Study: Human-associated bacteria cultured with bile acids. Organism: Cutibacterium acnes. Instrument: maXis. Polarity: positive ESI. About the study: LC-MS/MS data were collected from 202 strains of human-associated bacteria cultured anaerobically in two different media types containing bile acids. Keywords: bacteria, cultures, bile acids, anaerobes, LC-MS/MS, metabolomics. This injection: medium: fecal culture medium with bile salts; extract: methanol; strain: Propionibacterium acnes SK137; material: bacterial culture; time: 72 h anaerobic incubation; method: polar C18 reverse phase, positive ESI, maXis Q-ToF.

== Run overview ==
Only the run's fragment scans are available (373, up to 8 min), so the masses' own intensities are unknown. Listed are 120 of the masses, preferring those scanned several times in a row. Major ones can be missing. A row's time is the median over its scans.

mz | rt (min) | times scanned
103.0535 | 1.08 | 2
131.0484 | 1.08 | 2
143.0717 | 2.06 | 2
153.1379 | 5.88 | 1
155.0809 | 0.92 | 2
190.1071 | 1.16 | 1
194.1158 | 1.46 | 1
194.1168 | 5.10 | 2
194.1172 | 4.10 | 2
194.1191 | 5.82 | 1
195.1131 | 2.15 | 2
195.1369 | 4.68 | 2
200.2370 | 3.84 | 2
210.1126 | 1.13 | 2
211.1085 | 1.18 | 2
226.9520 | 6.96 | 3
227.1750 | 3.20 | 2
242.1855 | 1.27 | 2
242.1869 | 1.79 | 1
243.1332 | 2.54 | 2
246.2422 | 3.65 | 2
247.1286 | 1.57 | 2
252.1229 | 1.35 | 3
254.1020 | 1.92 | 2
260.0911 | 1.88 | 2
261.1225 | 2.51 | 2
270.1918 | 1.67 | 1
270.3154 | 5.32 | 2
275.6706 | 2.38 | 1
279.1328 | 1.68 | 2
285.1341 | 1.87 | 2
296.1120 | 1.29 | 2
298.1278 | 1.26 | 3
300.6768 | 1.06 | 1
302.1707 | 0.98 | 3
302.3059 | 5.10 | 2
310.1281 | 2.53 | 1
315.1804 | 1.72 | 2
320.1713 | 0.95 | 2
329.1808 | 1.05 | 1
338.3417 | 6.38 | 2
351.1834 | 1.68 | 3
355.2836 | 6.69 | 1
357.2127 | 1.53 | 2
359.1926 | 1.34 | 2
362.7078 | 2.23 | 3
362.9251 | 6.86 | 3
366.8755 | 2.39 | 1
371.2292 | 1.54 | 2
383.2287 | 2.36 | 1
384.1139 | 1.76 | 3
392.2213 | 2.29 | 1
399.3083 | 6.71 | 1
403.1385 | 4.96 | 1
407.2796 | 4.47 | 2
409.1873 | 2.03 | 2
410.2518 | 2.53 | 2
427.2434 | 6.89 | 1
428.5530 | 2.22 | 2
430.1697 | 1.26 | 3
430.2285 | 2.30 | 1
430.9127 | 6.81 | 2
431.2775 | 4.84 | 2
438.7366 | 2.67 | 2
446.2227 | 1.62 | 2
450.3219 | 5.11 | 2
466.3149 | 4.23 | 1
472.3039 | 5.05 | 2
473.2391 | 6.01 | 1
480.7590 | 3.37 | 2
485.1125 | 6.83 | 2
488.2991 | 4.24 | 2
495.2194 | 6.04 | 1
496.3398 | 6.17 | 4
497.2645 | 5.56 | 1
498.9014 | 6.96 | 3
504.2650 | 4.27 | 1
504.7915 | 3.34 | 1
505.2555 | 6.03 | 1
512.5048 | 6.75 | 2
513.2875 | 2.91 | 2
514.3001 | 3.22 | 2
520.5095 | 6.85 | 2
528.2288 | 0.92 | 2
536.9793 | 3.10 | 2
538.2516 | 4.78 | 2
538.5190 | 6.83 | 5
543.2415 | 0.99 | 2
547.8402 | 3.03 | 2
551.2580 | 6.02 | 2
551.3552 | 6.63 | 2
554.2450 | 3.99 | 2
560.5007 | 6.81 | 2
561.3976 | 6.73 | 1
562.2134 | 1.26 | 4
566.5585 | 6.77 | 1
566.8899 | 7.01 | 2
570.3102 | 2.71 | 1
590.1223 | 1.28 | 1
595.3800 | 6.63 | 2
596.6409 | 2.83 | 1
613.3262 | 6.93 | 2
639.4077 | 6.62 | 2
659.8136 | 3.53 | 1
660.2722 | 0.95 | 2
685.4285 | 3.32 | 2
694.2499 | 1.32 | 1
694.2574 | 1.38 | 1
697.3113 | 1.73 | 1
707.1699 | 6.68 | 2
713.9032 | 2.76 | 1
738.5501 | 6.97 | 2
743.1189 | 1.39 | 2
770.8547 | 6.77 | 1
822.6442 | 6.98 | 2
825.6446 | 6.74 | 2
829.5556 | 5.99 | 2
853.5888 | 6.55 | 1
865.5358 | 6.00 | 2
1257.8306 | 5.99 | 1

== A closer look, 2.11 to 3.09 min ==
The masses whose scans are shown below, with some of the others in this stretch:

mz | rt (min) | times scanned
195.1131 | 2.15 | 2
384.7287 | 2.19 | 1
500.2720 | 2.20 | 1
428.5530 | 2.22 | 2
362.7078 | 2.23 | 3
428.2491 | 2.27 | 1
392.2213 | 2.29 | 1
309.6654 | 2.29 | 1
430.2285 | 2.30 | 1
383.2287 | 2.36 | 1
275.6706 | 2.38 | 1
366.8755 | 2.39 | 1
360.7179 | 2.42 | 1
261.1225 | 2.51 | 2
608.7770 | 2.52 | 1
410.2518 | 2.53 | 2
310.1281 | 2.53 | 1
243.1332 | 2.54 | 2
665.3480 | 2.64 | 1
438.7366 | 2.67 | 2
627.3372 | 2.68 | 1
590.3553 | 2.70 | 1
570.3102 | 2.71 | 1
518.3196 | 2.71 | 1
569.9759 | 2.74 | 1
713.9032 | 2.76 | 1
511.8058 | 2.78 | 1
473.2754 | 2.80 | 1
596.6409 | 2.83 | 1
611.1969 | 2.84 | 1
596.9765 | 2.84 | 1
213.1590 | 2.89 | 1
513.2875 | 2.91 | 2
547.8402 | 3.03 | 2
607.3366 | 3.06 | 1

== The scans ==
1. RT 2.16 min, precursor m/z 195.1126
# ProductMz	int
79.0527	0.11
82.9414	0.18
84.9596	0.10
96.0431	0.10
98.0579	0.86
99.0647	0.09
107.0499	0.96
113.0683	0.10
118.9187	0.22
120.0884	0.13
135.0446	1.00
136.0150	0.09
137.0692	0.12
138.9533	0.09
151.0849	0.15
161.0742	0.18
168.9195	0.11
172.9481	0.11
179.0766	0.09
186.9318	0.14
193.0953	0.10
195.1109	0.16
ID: Tentative composition C10H15N2O2+.

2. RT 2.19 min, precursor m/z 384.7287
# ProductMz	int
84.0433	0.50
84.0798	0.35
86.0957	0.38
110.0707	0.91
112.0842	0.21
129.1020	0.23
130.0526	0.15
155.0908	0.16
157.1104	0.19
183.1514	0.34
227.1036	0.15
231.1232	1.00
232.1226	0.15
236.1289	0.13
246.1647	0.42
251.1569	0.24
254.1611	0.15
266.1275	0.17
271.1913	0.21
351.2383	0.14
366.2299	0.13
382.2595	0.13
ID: By mass alone: 129.1020 C6H13N2O+, 110.0707 C5H8N3+, 86.0957 C5H12N+. Possible markers: 110.0707 (histidine immonium), 86.0957 (leucine or isoleucine immonium). No formula scored well. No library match.

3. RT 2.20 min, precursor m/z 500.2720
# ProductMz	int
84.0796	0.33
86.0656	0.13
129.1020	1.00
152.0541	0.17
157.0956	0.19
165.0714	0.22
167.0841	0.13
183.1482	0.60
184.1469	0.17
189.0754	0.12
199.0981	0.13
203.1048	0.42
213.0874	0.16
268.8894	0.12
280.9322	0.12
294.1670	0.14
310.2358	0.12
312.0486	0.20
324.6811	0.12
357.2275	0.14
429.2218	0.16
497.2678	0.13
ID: By mass alone: 129.1020 C6H13N2O+. No formula scored well. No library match.

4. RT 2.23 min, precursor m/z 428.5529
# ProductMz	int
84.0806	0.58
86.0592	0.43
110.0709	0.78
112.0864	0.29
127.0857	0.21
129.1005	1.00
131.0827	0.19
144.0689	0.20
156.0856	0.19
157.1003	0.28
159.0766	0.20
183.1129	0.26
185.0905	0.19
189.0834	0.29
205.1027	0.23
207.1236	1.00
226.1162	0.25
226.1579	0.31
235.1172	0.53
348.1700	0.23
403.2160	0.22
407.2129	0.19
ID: By mass alone: 157.1003 C12H13+, 112.0864 C5H10N3+, 110.0709 C5H8N3+, 86.0592 C4H8NO+, 84.0806 C5H10N+. Possible markers: 110.0709 (histidine immonium), 84.0806 (lysine or pipecolate immonium). No formula scored well. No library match.

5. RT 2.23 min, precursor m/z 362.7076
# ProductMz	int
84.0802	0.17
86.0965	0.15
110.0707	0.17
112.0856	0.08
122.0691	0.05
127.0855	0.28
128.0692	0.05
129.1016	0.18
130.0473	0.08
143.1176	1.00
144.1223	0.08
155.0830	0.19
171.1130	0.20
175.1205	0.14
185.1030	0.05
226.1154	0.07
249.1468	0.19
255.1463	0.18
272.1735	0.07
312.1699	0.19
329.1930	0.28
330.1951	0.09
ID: By mass alone: 143.1176 C7H15N2O+, 110.0707 C5H8N3+, 86.0965 C5H12N+, 84.0802 C5H10N+. Possible markers: 110.0707 (histidine immonium), 84.0802 (lysine or pipecolate immonium). No formula scored well. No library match.

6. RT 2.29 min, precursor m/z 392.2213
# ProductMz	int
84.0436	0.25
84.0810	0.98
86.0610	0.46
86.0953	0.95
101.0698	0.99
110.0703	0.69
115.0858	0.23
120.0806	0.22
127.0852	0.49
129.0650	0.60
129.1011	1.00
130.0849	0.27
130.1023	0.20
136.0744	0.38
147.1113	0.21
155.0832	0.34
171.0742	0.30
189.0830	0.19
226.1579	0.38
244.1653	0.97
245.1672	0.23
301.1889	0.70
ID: By mass alone: 129.0650 C5H9N2O2+, 120.0806 C8H10N+, 115.0858 C5H11N2O+, 110.0703 C5H8N3+, 84.0810 C5H10N+, 84.0436 C4H6NO+. Possible markers: 120.0806 (phenylalanine immonium), 110.0703 (histidine immonium), 84.0810 (lysine or pipecolate immonium). No formula scored well. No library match.

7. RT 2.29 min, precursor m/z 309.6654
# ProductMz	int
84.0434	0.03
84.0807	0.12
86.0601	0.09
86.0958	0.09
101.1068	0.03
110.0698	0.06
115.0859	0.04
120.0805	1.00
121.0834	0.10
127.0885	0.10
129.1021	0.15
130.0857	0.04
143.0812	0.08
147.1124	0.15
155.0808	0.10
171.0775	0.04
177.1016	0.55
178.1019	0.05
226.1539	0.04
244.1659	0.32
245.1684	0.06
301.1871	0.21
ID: By mass alone: 86.0958 C5H12N+, 86.0601 C4H8NO+, 84.0807 C5H10N+. No formula scored well. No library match.

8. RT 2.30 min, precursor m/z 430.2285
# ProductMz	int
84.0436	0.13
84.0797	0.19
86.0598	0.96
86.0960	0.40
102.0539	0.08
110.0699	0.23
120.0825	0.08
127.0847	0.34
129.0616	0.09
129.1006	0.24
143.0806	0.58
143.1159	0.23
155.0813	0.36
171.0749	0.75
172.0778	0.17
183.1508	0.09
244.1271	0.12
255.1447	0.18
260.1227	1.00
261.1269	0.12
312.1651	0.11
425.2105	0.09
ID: Tentative composition C18H32N5O7+. Estimated probability 0.58.
Peak formulas, by exact mass: m/z 312.1651 C13H22N5O4+; m/z 260.1227 C10H18N3O5+; m/z 255.1447 C11H19N4O3+; m/z 171.0749 C5H9N5O2+•; m/z 155.0813 C7H11N2O2+; m/z 143.0806 C6H11N2O2+; m/z 102.0539 C4H8NO2+; m/z 86.0960 C5H12N+; m/z 86.0598 C4H8NO+; m/z 84.0797 C5H10N+; m/z 84.0436 C4H6NO+

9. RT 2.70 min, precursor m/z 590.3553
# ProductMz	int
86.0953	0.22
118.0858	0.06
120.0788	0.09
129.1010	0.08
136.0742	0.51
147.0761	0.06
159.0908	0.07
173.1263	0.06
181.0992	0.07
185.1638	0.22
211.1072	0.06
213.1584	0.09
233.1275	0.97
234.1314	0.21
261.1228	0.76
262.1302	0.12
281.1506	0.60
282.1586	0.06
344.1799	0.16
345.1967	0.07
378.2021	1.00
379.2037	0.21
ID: C30H48N5O7+; most likely C30H47N5O7 as [M+H]+. No structure assigned. Estimated probability 0.86. Class: Polypeptides.
Peak formulas, by exact mass: m/z 378.2021 C19H28N3O5+; m/z 344.1799 C15H26N3O6+; m/z 282.1586 C17H20N3O+; m/z 281.1506 C17H19N3O+•; m/z 261.1228 C14H17N2O3+; m/z 233.1275 C13H17N2O2+; m/z 213.1584 C11H21N2O2+; m/z 211.1072 C10H15N2O3+; m/z 185.1638 C10H21N2O+; m/z 159.0908 C10H11N2+; m/z 147.0761 C5H11N2O3+; m/z 136.0742 C6H8N4+•; m/z 118.0858 C5H12NO2+; m/z 86.0953 C5H12N+

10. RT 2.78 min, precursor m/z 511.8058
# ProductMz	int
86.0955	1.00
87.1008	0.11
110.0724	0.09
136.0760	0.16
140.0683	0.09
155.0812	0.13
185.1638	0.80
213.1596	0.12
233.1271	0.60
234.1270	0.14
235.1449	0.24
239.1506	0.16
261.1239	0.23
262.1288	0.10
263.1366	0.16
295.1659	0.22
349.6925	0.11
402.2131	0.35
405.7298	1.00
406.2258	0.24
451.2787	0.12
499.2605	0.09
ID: By mass alone: 155.0812 C7H11N2O2+, 136.0760 C8H10NO+, 86.0955 C5H12N+. Possible markers: 136.0760 (tyrosine immonium), 86.0955 (leucine or isoleucine immonium). No formula scored well. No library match.

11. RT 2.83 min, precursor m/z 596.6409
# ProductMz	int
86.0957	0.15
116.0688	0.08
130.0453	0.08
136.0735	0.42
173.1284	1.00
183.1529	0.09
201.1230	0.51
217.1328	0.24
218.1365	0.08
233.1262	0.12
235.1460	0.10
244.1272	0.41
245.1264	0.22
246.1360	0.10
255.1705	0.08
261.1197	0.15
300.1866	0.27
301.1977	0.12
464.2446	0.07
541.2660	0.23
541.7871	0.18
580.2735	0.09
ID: By mass alone: 173.1284 C8H17N2O2+, 86.0957 C5H12N+. Possible markers: 86.0957 (leucine or isoleucine immonium). No formula scored well. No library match.

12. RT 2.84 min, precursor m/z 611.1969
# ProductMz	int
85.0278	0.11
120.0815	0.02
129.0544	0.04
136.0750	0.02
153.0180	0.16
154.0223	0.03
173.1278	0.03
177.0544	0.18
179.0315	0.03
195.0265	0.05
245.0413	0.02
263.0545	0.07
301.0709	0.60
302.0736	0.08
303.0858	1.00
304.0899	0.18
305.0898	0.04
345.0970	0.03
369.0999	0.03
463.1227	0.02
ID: [M+H]+ of C28H34O15; a weak lead is Hesperidin, COc1ccc(C2CC(=O)c3c(O)cc(OC4OC(COC5OC(C)C(O)C(O)C5O)C(O)C(O)C4O)cc3O2)cc1O or something close to it. Estimated probability 0.51.
Peak formulas, by exact mass: m/z 303.0858 C16H15O6+; m/z 301.0709 C16H13O6+; m/z 263.0545 C13H11O6+; m/z 177.0544 C10H9O3+; m/z 153.0180 C7H5O4+; m/z 129.0544 C6H9O3+; m/z 85.0278 C4H5O2+

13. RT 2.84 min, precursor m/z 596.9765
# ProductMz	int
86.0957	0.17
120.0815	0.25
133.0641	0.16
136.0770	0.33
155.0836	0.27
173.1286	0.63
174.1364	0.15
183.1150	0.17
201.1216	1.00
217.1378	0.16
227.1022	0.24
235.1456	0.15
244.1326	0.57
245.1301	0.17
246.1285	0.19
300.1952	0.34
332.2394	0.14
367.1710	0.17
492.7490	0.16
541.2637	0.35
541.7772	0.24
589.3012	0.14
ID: By mass alone: 86.0957 C5H12N+. Possible markers: 86.0957 (leucine or isoleucine immonium). No formula scored well. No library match.

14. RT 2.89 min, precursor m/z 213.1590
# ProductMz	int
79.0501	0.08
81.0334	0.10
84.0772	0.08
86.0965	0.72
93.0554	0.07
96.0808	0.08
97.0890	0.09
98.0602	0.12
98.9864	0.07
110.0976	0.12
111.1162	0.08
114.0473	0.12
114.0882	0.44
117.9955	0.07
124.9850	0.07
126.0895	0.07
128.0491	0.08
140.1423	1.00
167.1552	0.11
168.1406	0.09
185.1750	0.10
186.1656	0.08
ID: Tentative composition C11H21N2O2+. Estimated probability 0.55. Class: Carboxylic acids and derivatives.
Peak formulas, by exact mass: m/z 140.1423 C9H18N+ (loss of C2H3NO2); m/z 111.1162 C8H15+; m/z 98.0602 C5H8NO+; m/z 96.0808 C6H10N+; m/z 86.0965 C5H12N+; m/z 81.0334 C5H5O+

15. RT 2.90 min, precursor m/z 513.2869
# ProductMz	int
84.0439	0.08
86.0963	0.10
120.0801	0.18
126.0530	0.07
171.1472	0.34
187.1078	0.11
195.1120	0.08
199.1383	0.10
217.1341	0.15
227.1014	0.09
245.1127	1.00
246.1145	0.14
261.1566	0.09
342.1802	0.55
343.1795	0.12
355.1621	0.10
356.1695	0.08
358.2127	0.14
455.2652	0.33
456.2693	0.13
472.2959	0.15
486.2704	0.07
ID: By mass alone: 120.0801 C8H10N+, 86.0963 C5H12N+, 84.0439 C4H6NO+. Possible markers: 120.0801 (phenylalanine immonium). No formula scored well. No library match.

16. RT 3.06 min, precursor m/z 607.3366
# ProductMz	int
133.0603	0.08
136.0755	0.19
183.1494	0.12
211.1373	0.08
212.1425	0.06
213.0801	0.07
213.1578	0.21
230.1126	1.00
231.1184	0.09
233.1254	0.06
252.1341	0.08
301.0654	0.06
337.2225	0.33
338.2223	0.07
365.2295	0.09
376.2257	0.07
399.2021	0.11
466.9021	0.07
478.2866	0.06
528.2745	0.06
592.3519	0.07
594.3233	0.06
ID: By mass alone: 136.0755 C8H10NO+. Possible markers: 136.0755 (tyrosine immonium). No formula scored well. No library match.

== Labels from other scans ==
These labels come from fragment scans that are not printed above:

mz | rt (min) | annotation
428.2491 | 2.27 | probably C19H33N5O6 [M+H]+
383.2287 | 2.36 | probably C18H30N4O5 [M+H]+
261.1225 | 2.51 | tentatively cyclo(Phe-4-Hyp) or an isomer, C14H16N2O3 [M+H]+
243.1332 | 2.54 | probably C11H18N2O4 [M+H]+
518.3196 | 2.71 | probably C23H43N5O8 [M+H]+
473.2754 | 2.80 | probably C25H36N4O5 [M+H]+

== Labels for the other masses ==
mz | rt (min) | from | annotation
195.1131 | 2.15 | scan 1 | tentatively C10H15N2O2+
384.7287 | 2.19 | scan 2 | no label
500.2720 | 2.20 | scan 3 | no label
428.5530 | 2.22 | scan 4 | no label
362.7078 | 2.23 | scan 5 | no label
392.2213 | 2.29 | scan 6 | no label
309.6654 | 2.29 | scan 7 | no label
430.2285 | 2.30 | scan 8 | tentatively C18H32N5O7+
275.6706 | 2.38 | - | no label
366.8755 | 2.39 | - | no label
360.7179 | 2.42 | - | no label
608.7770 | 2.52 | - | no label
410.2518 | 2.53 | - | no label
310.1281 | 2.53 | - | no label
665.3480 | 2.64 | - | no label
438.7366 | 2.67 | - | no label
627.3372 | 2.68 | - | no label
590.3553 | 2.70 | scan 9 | probably C30H47N5O7 [M+H]+
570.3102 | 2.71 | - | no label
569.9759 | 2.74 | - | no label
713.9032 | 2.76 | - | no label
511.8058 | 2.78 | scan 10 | no label
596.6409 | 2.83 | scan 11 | no label
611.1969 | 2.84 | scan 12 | tentatively Hesperidin or an isomer, C28H34O15 [M+H]+
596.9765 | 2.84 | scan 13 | no label
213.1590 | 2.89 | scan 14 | tentatively C11H21N2O2+
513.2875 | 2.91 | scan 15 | no label
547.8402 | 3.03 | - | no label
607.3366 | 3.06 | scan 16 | no label